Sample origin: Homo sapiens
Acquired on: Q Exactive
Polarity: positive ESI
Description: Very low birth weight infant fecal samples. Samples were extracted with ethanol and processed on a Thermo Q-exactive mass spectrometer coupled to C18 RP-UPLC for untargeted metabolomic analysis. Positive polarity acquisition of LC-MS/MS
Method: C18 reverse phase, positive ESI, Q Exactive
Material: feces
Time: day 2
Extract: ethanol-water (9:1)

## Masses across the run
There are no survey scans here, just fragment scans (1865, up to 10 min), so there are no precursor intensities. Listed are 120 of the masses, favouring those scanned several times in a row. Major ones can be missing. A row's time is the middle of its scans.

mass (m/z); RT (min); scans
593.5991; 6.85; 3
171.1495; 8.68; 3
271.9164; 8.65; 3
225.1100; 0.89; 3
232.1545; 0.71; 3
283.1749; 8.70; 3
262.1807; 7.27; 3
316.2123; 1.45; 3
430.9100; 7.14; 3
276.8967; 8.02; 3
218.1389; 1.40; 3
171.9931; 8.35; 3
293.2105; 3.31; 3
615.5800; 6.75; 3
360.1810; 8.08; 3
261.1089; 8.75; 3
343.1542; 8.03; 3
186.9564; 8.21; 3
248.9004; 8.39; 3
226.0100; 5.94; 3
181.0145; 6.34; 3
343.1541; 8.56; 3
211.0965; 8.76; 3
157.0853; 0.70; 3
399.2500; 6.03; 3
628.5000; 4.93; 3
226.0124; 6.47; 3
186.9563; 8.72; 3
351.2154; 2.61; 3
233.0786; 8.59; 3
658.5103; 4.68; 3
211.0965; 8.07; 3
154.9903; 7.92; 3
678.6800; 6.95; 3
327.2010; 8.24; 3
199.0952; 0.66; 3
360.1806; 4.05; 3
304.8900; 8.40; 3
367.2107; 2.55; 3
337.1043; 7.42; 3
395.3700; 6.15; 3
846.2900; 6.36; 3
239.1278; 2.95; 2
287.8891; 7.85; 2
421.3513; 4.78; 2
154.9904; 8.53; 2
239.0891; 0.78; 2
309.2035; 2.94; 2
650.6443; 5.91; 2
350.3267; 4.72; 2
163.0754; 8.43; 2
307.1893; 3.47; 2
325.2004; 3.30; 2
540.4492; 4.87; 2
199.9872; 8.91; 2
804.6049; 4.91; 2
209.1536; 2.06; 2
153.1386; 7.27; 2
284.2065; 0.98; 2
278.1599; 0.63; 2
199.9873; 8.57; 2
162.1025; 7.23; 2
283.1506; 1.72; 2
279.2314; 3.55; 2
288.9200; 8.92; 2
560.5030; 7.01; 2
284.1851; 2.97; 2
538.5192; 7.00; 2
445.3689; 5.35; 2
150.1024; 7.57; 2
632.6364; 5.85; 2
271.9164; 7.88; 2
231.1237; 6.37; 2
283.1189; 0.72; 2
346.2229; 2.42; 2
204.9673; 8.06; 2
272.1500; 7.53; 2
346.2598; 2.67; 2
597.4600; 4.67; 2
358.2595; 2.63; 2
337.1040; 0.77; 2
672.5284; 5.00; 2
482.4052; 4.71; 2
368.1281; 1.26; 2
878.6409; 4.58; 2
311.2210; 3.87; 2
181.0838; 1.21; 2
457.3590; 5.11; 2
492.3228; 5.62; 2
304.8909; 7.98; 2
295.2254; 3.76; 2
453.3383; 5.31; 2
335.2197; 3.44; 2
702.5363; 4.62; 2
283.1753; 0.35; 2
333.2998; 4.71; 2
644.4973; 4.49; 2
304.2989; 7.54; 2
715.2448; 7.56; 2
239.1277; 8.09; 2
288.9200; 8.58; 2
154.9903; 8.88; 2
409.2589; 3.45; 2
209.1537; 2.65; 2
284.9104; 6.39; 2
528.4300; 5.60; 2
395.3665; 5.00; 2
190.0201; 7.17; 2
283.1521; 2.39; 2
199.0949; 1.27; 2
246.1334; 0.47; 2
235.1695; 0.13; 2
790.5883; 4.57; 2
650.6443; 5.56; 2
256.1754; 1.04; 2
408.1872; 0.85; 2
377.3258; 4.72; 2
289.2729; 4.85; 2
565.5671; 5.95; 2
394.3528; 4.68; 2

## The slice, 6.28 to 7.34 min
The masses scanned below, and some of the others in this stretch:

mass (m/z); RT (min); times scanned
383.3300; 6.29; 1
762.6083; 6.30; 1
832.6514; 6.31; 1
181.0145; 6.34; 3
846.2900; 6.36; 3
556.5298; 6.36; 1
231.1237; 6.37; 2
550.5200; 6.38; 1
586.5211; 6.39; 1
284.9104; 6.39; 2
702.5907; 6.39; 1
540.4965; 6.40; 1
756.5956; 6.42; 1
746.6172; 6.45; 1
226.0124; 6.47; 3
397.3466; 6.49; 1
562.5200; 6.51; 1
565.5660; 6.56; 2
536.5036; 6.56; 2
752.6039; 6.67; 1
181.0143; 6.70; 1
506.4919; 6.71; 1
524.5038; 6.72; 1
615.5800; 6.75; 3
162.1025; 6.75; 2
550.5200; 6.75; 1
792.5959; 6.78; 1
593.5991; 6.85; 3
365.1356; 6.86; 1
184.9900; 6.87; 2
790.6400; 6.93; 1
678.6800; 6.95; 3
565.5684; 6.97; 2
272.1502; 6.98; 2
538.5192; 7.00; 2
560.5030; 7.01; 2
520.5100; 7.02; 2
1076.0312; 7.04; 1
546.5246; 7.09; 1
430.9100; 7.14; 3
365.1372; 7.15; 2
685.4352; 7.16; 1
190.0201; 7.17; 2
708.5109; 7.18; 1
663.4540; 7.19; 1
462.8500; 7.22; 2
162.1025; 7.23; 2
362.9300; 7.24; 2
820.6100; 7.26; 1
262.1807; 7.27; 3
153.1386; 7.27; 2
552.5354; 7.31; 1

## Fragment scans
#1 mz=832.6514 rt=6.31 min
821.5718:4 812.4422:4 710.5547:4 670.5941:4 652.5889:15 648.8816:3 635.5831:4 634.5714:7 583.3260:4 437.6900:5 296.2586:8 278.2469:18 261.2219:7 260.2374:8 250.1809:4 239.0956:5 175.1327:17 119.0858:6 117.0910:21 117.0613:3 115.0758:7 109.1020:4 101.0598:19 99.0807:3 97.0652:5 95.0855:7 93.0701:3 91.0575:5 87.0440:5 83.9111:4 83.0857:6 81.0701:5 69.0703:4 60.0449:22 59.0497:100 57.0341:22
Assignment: Mass differences fit C6H12O6 to 652.5889. Fragments with one fitting formula: 119.0858 C9H11+, 115.0758 C6H11O2+, 101.0598 C5H9O2+, 95.0855 C7H11+, 87.0440 C4H7O2+, 83.0857 C6H11+, 60.0449 C2H6NO+, 59.0497 C3H7O+, 57.0341 C3H5O+.

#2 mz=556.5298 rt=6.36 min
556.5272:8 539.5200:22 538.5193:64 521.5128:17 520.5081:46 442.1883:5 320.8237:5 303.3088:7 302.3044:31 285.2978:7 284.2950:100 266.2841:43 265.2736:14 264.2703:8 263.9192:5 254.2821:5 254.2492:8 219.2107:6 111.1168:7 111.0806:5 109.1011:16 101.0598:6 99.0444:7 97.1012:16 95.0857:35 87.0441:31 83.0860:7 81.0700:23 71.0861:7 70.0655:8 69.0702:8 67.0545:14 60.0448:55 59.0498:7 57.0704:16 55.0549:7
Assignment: Ion C34H70NO4+, likely [M+H]+ of C34H69NO4; structure open. Estimated probability 0.95.
Peaks:
- 55.0549 = C4H7+
- 57.0704 = C4H9+
- 59.0498 = C3H7O+
- 60.0448 = C2H6NO+
- 67.0545 = C5H7+
- 69.0702 = C5H9+
- 70.0655 = C4H8N+
- 71.0861 = C5H11+
- 81.0700 = C6H9+
- 83.0860 = C6H11+
- 87.0441 = C4H7O2+
- 95.0857 = C7H11+
- 97.1012 = C7H13+
- 99.0444 = C5H7O2+
- 101.0598 = C5H9O2+
- 109.1011 = C8H13+
- 111.0806 = C7H11O+
- 111.1168 = C8H15+
- 219.2107 = C16H27+
- 254.2492 = C16H32NO+
- 266.2841 = C18H36N+
- 284.2950 = C18H38NO+
- 302.3044 = C18H40NO2+
- 520.5081 = C34H66NO2+
- 538.5193 = C34H68NO3+
- 556.5272 = C34H70NO4+ precursor

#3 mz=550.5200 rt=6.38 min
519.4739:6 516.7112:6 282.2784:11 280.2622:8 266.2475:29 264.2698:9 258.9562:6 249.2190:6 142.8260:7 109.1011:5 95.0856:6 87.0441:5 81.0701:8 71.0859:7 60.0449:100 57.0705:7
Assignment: Ion C35H68NO3+, likely [M+H-H2O]+ of C35H69NO4; structure open. Estimated probability 0.76.
Peaks:
- 57.0705 = C4H9+
- 60.0449 = C2H6NO+
- 71.0859 = C5H11+
- 81.0701 = C6H9+
- 87.0441 = C4H7O2+
- 95.0856 = C7H11+
- 109.1011 = C8H13+
- 264.2698 = C18H34N+
- 266.2475 = C17H32NO+
- 280.2622 = C18H34NO+
- 282.2784 = C18H36NO+

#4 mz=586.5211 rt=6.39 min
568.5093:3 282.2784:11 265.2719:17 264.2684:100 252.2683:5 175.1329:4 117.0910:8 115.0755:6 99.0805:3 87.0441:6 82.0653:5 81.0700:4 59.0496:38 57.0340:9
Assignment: Ion C38H68NO3+, likely [M+H]+ of C38H67NO3; structure open. Estimated probability 0.91. Likely class: Sphingolipids.
Peaks:
- 57.0340 = C3H5O+
- 59.0496 = C3H7O+
- 82.0653 = C5H8N+
- 87.0441 = C4H7O2+
- 115.0755 = C6H11O2+
- 117.0910 = C6H13O2+
- 252.2683 = C17H34N+
- 264.2684 = C18H34N+
- 282.2784 = C18H36NO+

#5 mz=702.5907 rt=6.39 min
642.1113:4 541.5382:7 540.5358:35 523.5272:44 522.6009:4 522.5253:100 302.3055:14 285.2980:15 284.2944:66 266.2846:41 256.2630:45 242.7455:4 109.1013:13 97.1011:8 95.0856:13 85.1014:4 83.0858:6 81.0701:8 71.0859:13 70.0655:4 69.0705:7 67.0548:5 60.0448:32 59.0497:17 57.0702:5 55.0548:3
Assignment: Ion C40H80NO8+, likely [M+H]+ of C40H79NO8; structure open. This scan alone may not settle the call. Estimated probability 0.82.
Peaks:
- 57.0702 = C4H9+
- 59.0497 = C3H7O+
- 60.0448 = C2H6NO+
- 67.0548 = C5H7+
- 69.0705 = C5H9+
- 70.0655 = C4H8N+
- 71.0859 = C5H11+
- 81.0701 = C6H9+
- 83.0858 = C6H11+
- 85.1014 = C6H13+
- 95.0856 = C7H11+
- 97.1011 = C7H13+
- 109.1013 = C8H13+
- 256.2630 = C16H34NO+
- 266.2846 = C18H36N+
- 284.2944 = C18H38NO+
- 302.3055 = C18H40NO2+
- 522.5253 = C34H68NO2+
- 540.5358 = C34H70NO3+

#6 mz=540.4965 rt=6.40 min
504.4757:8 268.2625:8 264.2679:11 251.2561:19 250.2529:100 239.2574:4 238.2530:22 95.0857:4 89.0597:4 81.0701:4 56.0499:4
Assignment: The ion is C33H66NO4+. Estimated probability 1.00.
Peaks:
- 56.0499 = C3H6N+
- 238.2530 = C16H32N+
- 250.2529 = C17H32N+
- 264.2679 = C18H34N+
- 268.2625 = C17H34NO+
- 504.4757 = C33H62NO2+

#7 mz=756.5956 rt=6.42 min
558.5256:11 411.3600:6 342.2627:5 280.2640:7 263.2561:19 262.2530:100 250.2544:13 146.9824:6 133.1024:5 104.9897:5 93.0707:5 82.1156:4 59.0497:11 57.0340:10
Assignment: Ion C43H82NO9+, likely [M+H]+ of C43H81NO9; structure open. Estimated probability 0.95. Likely class: Sphingolipids.
Peaks:
- 57.0340 = C3H5O+
- 59.0497 = C3H7O+
- 93.0707 = C7H9+
- 250.2544 = C17H32N+
- 262.2530 = C18H32N+
- 280.2640 = C18H34NO+
- 342.2627 = C19H36NO4+
- 558.5256 = C37H68NO2+

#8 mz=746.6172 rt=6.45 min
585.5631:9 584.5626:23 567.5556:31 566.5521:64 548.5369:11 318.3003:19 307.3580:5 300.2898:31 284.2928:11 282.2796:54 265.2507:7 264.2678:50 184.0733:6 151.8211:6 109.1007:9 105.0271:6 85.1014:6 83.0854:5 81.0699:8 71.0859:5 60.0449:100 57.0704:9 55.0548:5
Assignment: Ion C42H84NO9+, likely [M+H]+ of C42H83NO9; structure open. Estimated probability 0.93.
Peaks:
- 55.0548 = C4H7+
- 57.0704 = C4H9+
- 60.0449 = C2H6NO+
- 71.0859 = C5H11+
- 81.0699 = C6H9+
- 83.0854 = C6H11+
- 85.1014 = C6H13+
- 109.1007 = C8H13+
- 264.2678 = C18H34N+
- 282.2796 = C18H36NO+
- 300.2898 = C18H38NO2+
- 318.3003 = C18H40NO3+
- 566.5521 = C36H72NO3+
- 584.5626 = C36H74NO4+

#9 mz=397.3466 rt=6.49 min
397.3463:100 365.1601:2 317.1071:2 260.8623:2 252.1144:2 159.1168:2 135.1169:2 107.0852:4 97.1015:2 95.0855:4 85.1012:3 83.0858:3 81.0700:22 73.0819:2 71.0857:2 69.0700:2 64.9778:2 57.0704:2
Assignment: Ion formula probably C28H45O+. Estimated probability 0.89. Likely class: Steroids and steroid derivatives.
Peaks:
- 57.0704 = C4H9+
- 69.0700 = C5H9+
- 71.0857 = C5H11+
- 81.0700 = C6H9+
- 83.0858 = C6H11+
- 85.1012 = C6H13+
- 95.0855 = C7H11+
- 97.1015 = C7H13+
- 107.0852 = C8H11+
- 135.1169 = C10H15+
- 159.1168 = C12H15+
- 397.3463 = C28H45O+ precursor

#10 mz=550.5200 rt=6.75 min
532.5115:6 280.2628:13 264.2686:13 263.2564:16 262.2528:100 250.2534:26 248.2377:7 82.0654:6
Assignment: Tentatively the lipid Cer 35:2;O2 (C35H67NO3, [M+H]+). Estimated probability 0.63.
Peaks:
- 82.0654 = C5H8N+
- 248.2377 = C17H30N+
- 250.2534 = C17H32N+
- 262.2528 = C18H32N+
- 264.2686 = C18H34N+
- 280.2628 = C18H34NO+
- 532.5115 = C35H66NO2+

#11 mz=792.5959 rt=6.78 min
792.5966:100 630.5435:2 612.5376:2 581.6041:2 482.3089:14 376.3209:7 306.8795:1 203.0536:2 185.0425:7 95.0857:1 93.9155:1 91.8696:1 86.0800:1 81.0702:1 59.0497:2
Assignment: Ion C44H83NNaO9+, likely [M+Na]+ of C44H83NO9; structure open. Estimated probability 0.90. Likely class: Sphingolipids.
Peaks:
- 59.0497 = C3H7O+
- 81.0702 = C6H9+
- 95.0857 = C7H11+
- 185.0425 = C6H10NaO5+
- 203.0536 = C6H12NaO6+
- 581.6041 = C42H77+
- 630.5435 = C38H73NNaO4+
- 792.5966 = C44H83NNaO9+ precursor

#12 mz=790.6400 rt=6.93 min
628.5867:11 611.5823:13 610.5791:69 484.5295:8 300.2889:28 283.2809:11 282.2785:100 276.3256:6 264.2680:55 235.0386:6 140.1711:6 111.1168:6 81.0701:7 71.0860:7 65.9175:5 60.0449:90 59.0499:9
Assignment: [M+H]+ of HexCer 38:0;O4, C44H87NO10. Estimated probability 0.97.
Peaks:
- 59.0499 = C3H7O+
- 60.0449 = C2H6NO+
- 71.0860 = C5H11+
- 81.0701 = C6H9+
- 111.1168 = C8H15+
- 264.2680 = C18H34N+
- 282.2785 = C18H36NO+
- 300.2889 = C18H38NO2+
- 610.5791 = C38H76NO4+
- 628.5867 = C38H78NO5+

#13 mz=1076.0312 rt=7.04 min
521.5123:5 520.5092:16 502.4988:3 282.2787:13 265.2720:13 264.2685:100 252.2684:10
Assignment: The ion is C68H135N2O6+. Estimated probability 1.00. Likely class: Sphingolipids.
Peaks:
- 252.2684 = C17H34N+
- 264.2685 = C18H34N+
- 282.2787 = C18H36NO+

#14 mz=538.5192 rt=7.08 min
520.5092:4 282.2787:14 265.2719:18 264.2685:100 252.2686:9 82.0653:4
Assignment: Cer 18:1;O2/16:0, C34H67NO3, [M+H]+; ceramide by its class-specific fragments.
Peaks:
- 252.2686 = C17H34N+
- 264.2685 = C18H34N+
- 282.2787 = C18H36NO+
- 520.5092 = C34H66NO2+

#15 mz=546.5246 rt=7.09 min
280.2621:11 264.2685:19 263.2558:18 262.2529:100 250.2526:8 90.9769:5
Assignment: The ion is C36H68NO2+. Estimated probability 1.00. Likely class: Fatty Acyls.
Peaks:
- 250.2526 = C17H32N+
- 262.2529 = C18H32N+
- 264.2685 = C18H34N+
- 280.2621 = C18H34NO+

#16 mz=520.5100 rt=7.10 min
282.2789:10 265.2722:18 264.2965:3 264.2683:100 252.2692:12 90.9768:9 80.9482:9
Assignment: Comes out with scan 14, and together they fit one molecule, C34H67NO3, as [M+H]+ there and [M+H-H2O]+ here. That would make the ion C34H66NO2+.
Peaks:
- 252.2692 = C17H34N+
- 264.2683 = C18H34N+
- 282.2789 = C18H36NO+

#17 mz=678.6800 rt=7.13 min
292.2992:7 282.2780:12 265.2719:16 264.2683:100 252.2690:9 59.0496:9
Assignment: ceramide; Cer 18:1;O2/26:0; C44H87NO3; [M+H]+.
Peaks:
- 59.0496 = C3H7O+
- 252.2690 = C17H34N+
- 264.2683 = C18H34N+
- 282.2780 = C18H36NO+
- 292.2992 = C20H38N+

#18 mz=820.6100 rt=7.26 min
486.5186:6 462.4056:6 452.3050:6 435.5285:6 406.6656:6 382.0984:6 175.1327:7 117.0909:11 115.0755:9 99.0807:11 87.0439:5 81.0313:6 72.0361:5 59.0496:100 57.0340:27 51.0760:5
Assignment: Fragments with one fitting formula: 115.0755 C6H11O2+, 99.0807 C6H11O+, 87.0439 C4H7O2+, 59.0496 C3H7O+, 57.0340 C3H5O+.

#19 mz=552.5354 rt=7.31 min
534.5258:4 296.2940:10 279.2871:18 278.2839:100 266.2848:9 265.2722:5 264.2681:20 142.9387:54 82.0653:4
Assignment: Ion C35H70NO3+, likely [M+H]+ of C35H69NO3; structure open. Estimated probability 0.95. Likely class: Sphingolipids.
Peaks:
- 82.0653 = C5H8N+
- 264.2681 = C18H34N+
- 266.2848 = C18H36N+
- 278.2839 = C19H36N+
- 296.2940 = C19H38NO+
- 534.5258 = C35H68NO2+

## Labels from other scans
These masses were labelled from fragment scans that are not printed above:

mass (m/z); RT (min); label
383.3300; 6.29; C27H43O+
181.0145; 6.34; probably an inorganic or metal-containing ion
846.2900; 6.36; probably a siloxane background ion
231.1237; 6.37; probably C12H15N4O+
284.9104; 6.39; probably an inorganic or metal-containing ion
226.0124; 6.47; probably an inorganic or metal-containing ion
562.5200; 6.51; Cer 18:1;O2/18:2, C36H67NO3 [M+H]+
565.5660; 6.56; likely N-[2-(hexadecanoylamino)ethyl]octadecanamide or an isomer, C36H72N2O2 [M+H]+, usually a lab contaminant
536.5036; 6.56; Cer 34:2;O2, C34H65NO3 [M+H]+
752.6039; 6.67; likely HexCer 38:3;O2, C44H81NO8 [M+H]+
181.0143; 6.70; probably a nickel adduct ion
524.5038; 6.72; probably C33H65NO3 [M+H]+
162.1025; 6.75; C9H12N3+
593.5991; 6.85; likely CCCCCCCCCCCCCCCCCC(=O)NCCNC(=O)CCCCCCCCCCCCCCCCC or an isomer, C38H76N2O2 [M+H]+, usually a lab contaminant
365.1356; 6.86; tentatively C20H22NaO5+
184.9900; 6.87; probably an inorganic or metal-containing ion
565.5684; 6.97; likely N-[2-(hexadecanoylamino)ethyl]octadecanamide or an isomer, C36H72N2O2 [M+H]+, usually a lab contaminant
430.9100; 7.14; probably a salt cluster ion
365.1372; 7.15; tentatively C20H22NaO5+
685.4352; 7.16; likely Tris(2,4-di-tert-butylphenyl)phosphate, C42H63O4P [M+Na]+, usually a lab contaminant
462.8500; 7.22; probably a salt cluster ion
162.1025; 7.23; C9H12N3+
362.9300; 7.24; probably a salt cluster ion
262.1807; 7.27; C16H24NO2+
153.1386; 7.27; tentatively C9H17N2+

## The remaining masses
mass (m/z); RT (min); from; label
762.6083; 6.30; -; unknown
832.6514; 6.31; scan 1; unknown
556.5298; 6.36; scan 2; probably C34H69NO4 [M+H]+
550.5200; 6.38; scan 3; probably C35H69NO4 [M+H-H2O]+
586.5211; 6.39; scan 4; probably C38H67NO3 [M+H]+
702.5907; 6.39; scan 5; probably C40H79NO8 [M+H]+
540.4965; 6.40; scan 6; C33H66NO4+
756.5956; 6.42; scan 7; probably C43H81NO9 [M+H]+
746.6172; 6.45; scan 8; probably C42H83NO9 [M+H]+
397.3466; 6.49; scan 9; tentatively C28H45O+
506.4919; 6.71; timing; probably [M+H-H2O]+ of the molecule that gives 524.5038 (C33H65NO3)
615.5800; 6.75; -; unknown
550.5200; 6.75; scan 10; tentatively Cer 35:2;O2, C35H67NO3 [M+H]+
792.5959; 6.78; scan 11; probably C44H83NO9 [M+Na]+
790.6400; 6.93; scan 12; HexCer 38:0;O4, C44H87NO10 [M+H]+
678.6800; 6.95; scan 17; Cer 18:1;O2/26:0, C44H87NO3 [M+H]+
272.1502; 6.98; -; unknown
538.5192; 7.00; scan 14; Cer 18:1;O2/16:0, C34H67NO3 [M+H]+
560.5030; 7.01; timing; probably [M+Na]+ of the molecule that gives 538.5192 (Cer 18:1;O2/16:0)
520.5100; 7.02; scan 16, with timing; probably [M+H-H2O]+ of the molecule that gives 538.5192 (Cer 18:1;O2/16:0)
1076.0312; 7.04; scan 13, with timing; probably [2M+H]+ of the molecule that gives 538.5192 (Cer 18:1;O2/16:0)
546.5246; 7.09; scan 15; C36H68NO2+
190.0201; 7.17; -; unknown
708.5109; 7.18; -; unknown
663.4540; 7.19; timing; probably [M+H]+ of the molecule that gives 685.4352 (likely Tris(2,4-di-tert-butylphenyl)phosphate), usually a lab contaminant
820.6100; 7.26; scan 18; unknown
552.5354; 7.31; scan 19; probably C35H69NO3 [M+H]+

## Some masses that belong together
- At 6.72 min, 2 masses probably come from one molecule, C33H65NO3: 524.5038 [M+H]+ and 506.4919 [M+H-H2O]+.
- At 7.00 min, 4 masses probably come from one molecule, Cer 18:1;O2/16:0 (C34H67NO3): 538.5192 [M+H]+, 560.5030 [M+Na]+, 520.5100 [M+H-H2O]+ and 1076.0312 [2M+H]+.
- At 7.16 min, 2 masses probably come from one molecule, likely Tris(2,4-di-tert-butylphenyl)phosphate (C42H63O4P), usually a lab contaminant: 685.4352 [M+Na]+ and 663.4540 [M+H]+.